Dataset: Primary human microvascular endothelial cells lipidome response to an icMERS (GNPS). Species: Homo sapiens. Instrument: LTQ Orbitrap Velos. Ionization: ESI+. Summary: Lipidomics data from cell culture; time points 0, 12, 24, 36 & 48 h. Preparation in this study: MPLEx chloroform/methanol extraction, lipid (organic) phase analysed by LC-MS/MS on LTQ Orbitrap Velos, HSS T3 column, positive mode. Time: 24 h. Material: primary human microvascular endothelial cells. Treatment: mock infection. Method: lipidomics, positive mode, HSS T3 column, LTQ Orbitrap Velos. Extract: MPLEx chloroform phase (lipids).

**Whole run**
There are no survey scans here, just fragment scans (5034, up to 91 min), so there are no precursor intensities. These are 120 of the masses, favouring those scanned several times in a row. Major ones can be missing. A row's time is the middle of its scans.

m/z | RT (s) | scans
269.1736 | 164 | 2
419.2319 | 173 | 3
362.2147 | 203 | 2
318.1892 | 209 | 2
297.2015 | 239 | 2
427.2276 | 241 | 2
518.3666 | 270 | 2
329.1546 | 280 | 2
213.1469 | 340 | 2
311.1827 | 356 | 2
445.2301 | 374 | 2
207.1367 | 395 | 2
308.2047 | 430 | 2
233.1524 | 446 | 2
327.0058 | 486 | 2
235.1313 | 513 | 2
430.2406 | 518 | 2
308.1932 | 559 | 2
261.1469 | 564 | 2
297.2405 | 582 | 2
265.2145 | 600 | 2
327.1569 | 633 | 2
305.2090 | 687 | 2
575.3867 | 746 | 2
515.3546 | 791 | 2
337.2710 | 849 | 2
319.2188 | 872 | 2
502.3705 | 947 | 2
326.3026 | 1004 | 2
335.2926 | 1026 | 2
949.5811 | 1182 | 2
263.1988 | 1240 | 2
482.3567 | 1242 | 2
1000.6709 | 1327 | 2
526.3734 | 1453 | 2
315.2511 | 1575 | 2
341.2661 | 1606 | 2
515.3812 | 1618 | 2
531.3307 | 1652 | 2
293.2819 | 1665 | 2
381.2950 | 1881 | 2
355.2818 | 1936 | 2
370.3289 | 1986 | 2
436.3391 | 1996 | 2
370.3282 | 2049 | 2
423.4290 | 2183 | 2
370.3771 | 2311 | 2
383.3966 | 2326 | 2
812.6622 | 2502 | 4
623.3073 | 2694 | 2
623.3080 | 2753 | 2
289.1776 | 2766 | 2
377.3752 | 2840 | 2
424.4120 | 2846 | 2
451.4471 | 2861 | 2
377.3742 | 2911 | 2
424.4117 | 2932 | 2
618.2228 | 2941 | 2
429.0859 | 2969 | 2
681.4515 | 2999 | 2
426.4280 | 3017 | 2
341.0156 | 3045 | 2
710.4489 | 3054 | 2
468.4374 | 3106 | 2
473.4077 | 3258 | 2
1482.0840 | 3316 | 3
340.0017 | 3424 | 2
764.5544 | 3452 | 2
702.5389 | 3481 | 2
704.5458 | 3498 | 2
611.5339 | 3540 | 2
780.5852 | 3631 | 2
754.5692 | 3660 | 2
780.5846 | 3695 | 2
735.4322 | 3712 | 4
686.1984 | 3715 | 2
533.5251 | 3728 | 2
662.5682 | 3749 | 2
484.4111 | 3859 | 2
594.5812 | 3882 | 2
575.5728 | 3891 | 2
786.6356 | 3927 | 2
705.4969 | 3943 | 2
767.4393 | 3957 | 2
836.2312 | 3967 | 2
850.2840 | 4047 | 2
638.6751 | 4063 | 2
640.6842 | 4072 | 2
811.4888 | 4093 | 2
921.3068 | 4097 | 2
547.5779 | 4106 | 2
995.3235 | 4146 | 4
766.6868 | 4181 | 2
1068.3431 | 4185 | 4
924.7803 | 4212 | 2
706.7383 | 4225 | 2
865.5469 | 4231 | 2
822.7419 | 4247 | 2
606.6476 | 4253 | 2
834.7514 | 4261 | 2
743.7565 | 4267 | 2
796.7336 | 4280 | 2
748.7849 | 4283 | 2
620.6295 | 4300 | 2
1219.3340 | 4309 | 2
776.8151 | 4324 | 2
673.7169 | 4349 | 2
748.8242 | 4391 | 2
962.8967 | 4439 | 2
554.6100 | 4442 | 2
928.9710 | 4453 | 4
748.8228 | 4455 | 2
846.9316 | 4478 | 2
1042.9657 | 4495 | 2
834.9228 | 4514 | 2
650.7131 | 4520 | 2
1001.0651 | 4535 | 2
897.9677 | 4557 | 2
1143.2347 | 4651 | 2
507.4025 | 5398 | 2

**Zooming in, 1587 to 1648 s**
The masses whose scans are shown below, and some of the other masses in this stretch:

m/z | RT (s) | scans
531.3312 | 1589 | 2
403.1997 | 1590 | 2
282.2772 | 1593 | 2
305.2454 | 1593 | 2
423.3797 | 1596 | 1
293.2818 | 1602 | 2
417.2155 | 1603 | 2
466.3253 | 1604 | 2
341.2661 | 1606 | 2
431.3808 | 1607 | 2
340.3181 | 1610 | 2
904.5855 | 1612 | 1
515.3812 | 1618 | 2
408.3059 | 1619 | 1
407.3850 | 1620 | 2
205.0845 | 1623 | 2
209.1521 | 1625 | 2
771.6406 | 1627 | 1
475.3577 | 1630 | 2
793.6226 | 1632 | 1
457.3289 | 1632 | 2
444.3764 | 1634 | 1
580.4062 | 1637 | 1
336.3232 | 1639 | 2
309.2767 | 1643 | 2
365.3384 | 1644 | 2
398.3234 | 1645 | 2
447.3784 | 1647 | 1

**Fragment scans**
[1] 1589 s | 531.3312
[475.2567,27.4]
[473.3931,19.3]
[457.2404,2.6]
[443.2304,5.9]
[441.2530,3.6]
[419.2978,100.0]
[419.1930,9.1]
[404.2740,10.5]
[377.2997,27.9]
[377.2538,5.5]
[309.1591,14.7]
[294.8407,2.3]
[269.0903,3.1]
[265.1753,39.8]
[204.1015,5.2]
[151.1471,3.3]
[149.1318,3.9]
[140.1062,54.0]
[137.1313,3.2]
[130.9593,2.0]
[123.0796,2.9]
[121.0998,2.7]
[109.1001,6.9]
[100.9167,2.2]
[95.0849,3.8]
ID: By mass alone: 140.1062 C8H14NO+, 109.1001 C8H13+. No formula scored well. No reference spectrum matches.

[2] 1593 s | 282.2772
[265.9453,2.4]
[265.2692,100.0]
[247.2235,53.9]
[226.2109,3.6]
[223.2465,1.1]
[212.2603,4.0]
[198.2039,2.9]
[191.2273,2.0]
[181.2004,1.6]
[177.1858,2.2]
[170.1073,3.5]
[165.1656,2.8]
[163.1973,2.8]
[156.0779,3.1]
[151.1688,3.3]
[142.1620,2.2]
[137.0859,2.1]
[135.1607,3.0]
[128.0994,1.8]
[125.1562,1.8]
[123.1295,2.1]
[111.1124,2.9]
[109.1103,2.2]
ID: The ion is C18H36NO+. This scan alone may not settle the call. Some main peaks are unassigned, so the spectrum may be mixed.

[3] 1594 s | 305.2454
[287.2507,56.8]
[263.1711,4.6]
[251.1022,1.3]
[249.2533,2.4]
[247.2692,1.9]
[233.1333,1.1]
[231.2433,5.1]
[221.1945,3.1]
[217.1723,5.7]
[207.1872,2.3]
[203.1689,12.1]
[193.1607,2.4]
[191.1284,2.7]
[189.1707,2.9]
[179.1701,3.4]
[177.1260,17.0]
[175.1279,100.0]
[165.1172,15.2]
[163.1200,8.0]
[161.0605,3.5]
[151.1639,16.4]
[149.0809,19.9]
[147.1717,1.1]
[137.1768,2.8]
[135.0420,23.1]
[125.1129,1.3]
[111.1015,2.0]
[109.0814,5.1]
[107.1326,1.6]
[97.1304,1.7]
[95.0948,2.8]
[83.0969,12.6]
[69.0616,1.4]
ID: The ion is C20H33O2+. This scan alone may not settle the call. Some main peaks are unassigned, so the spectrum may be mixed.

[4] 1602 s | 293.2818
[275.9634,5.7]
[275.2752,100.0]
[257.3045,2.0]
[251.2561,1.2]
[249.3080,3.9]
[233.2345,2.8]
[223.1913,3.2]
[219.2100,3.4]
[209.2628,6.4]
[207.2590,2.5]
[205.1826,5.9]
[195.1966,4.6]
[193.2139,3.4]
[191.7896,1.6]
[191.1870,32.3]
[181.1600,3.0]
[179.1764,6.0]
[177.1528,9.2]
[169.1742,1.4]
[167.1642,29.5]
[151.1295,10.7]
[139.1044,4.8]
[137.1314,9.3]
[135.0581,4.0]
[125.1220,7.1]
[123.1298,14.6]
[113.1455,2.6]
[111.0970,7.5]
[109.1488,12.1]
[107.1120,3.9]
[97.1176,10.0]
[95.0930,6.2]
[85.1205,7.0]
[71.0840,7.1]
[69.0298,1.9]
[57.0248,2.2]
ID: The ion is C20H37O+. This scan alone may not settle the call.

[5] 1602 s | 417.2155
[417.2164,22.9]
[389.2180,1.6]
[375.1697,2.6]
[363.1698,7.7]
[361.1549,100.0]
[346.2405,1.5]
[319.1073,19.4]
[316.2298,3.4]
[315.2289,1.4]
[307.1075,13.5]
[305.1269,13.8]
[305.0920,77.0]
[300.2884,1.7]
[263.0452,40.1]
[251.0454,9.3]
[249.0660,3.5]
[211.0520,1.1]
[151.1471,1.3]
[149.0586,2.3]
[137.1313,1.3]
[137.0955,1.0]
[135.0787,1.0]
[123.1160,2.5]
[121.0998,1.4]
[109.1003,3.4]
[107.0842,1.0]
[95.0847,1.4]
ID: Precursor loses C4H8 to 361.1549. Candidate ion formulas, none certain: C24H34O4P+, score 0.21. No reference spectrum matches.

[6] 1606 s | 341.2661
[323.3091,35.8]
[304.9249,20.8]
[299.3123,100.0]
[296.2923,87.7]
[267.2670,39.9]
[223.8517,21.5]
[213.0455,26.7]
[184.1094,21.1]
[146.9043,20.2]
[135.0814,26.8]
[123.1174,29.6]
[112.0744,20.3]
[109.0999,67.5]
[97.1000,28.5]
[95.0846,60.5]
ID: Ion formula probably C20H37O4+. Another ion of the same compound would help confirm this.

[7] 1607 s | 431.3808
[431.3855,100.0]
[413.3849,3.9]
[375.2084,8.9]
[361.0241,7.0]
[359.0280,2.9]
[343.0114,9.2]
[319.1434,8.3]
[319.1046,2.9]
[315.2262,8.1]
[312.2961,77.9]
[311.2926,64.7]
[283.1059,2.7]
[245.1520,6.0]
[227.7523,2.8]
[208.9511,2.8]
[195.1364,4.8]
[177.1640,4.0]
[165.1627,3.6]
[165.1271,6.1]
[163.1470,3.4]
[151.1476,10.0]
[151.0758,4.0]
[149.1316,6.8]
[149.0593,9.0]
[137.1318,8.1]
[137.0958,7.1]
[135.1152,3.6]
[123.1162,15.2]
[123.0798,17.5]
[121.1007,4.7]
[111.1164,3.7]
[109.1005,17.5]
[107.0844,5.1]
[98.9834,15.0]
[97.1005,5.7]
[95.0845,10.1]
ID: By mass alone: 165.1271 C11H17O+, 151.1476 C11H19+, 149.1316 C11H17+, 137.1318 C10H17+, 137.0958 C9H13O+, 123.1162 C9H15+, 123.0798 C8H11O+, 121.1007 C9H13+, 109.1005 C8H13+, 107.0844 C8H11+, 97.1005 C7H13+, 95.0845 C7H11+. No formula scored well. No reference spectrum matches.

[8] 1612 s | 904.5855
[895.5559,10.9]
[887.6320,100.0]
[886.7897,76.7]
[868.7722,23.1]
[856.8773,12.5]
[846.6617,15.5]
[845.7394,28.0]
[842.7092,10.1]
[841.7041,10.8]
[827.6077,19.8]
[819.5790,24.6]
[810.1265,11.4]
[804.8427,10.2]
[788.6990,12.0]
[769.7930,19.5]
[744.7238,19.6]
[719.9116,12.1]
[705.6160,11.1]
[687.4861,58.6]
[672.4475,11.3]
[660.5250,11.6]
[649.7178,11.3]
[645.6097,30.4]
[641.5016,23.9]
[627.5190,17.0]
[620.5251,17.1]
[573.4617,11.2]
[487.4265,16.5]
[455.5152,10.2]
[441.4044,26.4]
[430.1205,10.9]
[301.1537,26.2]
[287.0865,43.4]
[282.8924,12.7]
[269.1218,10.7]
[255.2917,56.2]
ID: Ion formula probably C47H87NO13P+.

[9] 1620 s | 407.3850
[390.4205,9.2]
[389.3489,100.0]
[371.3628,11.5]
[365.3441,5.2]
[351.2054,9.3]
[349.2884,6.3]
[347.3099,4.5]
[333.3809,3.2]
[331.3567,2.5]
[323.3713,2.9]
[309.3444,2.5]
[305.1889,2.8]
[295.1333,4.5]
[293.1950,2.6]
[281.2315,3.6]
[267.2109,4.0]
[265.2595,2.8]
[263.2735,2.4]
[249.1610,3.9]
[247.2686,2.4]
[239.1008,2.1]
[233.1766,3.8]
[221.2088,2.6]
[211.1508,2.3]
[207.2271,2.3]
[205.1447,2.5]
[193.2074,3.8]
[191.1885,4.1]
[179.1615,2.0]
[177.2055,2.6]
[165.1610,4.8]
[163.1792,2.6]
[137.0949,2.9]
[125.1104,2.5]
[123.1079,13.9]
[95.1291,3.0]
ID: Ion formula probably C27H51O2+. This scan alone may not settle the call. Some main peaks are unassigned, so the spectrum may be mixed.

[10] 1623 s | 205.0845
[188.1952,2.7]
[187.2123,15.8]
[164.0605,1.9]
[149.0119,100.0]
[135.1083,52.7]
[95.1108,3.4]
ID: Ion formula probably C12H13O3+. Some main peaks are unassigned, so the spectrum may be mixed.

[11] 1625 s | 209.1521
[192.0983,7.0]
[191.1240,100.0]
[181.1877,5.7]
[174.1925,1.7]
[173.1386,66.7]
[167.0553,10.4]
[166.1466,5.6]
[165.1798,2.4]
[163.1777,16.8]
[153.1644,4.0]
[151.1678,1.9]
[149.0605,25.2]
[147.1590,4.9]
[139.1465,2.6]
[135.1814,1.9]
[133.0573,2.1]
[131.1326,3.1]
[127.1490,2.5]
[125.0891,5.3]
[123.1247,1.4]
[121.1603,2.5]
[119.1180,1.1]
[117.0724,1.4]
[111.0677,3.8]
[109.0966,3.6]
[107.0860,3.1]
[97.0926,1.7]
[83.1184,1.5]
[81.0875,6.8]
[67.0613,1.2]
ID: The ion is C13H21O2+. This scan alone may not settle the call. Some main peaks are unassigned, so the spectrum may be mixed.

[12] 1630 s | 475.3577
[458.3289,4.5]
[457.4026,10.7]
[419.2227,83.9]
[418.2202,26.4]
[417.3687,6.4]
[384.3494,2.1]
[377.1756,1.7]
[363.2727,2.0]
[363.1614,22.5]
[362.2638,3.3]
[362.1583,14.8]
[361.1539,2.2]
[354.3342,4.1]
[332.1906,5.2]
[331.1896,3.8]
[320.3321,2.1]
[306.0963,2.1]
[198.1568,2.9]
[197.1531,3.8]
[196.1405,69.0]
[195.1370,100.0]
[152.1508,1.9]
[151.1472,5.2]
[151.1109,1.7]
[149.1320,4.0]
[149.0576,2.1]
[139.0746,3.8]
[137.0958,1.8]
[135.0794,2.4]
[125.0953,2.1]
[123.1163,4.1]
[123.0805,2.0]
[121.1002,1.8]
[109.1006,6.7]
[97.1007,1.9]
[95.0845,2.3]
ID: By mass alone: 151.1472 C11H19+, 109.1006 C8H13+. No formula scored well. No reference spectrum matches.

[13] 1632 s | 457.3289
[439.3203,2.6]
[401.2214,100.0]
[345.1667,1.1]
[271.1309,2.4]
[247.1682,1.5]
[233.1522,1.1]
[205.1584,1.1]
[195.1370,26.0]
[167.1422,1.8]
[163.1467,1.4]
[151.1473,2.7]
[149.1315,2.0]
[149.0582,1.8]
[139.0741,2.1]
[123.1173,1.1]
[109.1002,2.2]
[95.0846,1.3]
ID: Ion formula probably C29H45O4+. This scan alone may not settle the call.

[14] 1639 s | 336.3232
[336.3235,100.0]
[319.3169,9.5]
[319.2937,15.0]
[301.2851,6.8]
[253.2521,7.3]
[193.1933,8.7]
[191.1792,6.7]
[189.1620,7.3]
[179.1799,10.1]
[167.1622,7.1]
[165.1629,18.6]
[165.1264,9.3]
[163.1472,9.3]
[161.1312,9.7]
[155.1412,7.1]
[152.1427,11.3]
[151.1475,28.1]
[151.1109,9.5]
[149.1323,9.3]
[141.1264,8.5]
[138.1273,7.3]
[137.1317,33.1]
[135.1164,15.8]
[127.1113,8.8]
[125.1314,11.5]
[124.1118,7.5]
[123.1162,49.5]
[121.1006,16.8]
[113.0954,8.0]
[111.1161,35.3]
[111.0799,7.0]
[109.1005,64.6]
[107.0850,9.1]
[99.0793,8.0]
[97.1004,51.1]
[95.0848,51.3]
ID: A weak lead: FA 22:2 amide, C22H41NO, [M+H]+.
Peak formulas, by exact mass: 95.0848: C7H11+ | 97.1004: C7H13+ | 99.0793: C6H11O+ | 107.0850: C8H11+ | 109.1005: C8H13+ | 111.0799: C7H11O+ | 111.1161: C8H15+ | 113.0954: C7H13O+ | 121.1006: C9H13+ | 123.1162: C9H15+ | 124.1118: C8H14N+ | 125.1314: C9H17+ | 127.1113: C8H15O+ | 135.1164: C10H15+ | 137.1317: C10H17+ | 138.1273: C9H16N+ | 141.1264: C9H17O+ | 149.1323: C11H17+ | 151.1109: C10H15O+ | 151.1475: C11H19+ | 152.1427: C10H18N+ | 155.1412: C10H19O+ | 161.1312: C12H17+ | 163.1472: C12H19+ | 165.1264: C11H17O+ | 165.1629: C12H21+ | 191.1792: C14H23+ | 193.1933: C14H25+ | 253.2521: C17H33O+ (loss of C5H9N) | 336.3235: C22H42NO+ (precursor)

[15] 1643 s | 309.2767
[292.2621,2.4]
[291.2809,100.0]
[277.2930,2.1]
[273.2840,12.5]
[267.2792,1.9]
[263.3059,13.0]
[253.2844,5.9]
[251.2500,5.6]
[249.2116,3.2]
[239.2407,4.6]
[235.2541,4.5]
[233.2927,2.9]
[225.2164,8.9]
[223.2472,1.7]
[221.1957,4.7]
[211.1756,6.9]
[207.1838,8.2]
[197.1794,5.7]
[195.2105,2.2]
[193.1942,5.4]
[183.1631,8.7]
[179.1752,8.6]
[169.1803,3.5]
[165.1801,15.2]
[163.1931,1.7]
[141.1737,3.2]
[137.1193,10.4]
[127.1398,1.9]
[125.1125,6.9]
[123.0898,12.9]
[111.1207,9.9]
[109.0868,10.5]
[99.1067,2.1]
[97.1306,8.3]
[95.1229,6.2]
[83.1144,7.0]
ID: The ion is C20H37O2+. This scan alone may not settle the call. Some main peaks are unassigned, so the spectrum may be mixed.

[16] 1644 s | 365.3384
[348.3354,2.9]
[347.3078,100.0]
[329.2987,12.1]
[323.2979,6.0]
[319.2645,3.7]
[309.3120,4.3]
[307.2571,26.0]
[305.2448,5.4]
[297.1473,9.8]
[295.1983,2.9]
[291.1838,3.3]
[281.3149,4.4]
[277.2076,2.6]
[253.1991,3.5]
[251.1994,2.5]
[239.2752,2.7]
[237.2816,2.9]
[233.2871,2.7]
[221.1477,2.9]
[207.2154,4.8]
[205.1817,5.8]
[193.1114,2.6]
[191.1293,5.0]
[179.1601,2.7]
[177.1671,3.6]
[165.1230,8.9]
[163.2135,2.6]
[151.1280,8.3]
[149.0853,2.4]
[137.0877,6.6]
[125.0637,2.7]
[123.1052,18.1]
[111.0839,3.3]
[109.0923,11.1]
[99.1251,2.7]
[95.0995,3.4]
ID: The ion is C24H45O2+. This scan alone may not settle the call. Some main peaks are unassigned, so the spectrum may be mixed.

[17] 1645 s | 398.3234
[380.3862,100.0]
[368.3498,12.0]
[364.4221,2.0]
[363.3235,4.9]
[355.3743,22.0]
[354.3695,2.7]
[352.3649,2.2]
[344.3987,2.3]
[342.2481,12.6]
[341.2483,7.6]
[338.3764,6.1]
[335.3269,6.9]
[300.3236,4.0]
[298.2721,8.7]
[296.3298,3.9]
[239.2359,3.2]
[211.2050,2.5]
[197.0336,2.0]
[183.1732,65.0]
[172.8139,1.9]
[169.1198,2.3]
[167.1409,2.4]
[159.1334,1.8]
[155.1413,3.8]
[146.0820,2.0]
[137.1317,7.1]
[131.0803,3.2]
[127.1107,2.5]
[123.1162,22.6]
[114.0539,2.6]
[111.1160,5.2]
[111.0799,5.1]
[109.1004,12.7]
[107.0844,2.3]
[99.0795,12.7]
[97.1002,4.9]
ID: Ion formula probably C23H44NO4+. This scan alone may not settle the call.

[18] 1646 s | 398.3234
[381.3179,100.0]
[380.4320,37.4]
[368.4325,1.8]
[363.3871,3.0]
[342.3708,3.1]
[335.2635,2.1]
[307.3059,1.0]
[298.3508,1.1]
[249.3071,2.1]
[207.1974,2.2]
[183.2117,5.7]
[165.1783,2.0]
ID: Ion formula probably C23H44NO4+. This scan alone may not settle the call. Some main peaks are unassigned, so the spectrum may be mixed.

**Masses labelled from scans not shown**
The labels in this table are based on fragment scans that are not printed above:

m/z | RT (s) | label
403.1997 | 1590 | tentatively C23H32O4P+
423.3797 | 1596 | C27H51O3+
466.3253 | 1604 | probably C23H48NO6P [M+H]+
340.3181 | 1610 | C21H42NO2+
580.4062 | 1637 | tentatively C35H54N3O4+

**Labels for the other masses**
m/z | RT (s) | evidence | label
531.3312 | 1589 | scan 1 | unassigned
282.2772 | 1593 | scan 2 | probably C18H36NO+ (the spectrum may be mixed)
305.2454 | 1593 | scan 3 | probably C20H33O2+ (the spectrum may be mixed)
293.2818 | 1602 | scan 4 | probably C20H37O+
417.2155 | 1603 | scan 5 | unassigned
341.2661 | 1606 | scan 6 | tentatively C20H37O4+
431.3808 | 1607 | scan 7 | unassigned
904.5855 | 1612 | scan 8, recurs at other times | tentatively C47H87NO13P+ (perhaps background, or a peak's tail)
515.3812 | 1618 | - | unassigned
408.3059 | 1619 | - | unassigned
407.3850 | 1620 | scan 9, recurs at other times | tentatively C27H51O2+ (the spectrum may be mixed) (perhaps background, or a peak's tail)
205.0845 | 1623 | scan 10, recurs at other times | tentatively C12H13O3+ (the spectrum may be mixed) (perhaps background, or a peak's tail)
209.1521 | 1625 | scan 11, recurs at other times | probably C13H21O2+ (the spectrum may be mixed) (perhaps background, or a peak's tail)
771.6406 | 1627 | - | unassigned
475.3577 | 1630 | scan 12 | unassigned
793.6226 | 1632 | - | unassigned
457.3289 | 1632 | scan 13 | tentatively C29H45O4+
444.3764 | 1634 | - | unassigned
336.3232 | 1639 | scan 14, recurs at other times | tentatively FA 22:2 amide, C22H41NO [M+H]+, usually a lab contaminant (perhaps background, or a peak's tail)
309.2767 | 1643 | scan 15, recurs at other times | probably C20H37O2+ (the spectrum may be mixed) (perhaps background, or a peak's tail)
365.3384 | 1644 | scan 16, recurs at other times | probably C24H45O2+ (the spectrum may be mixed) (perhaps background, or a peak's tail)
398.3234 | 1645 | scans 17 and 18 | tentatively C23H44NO4+
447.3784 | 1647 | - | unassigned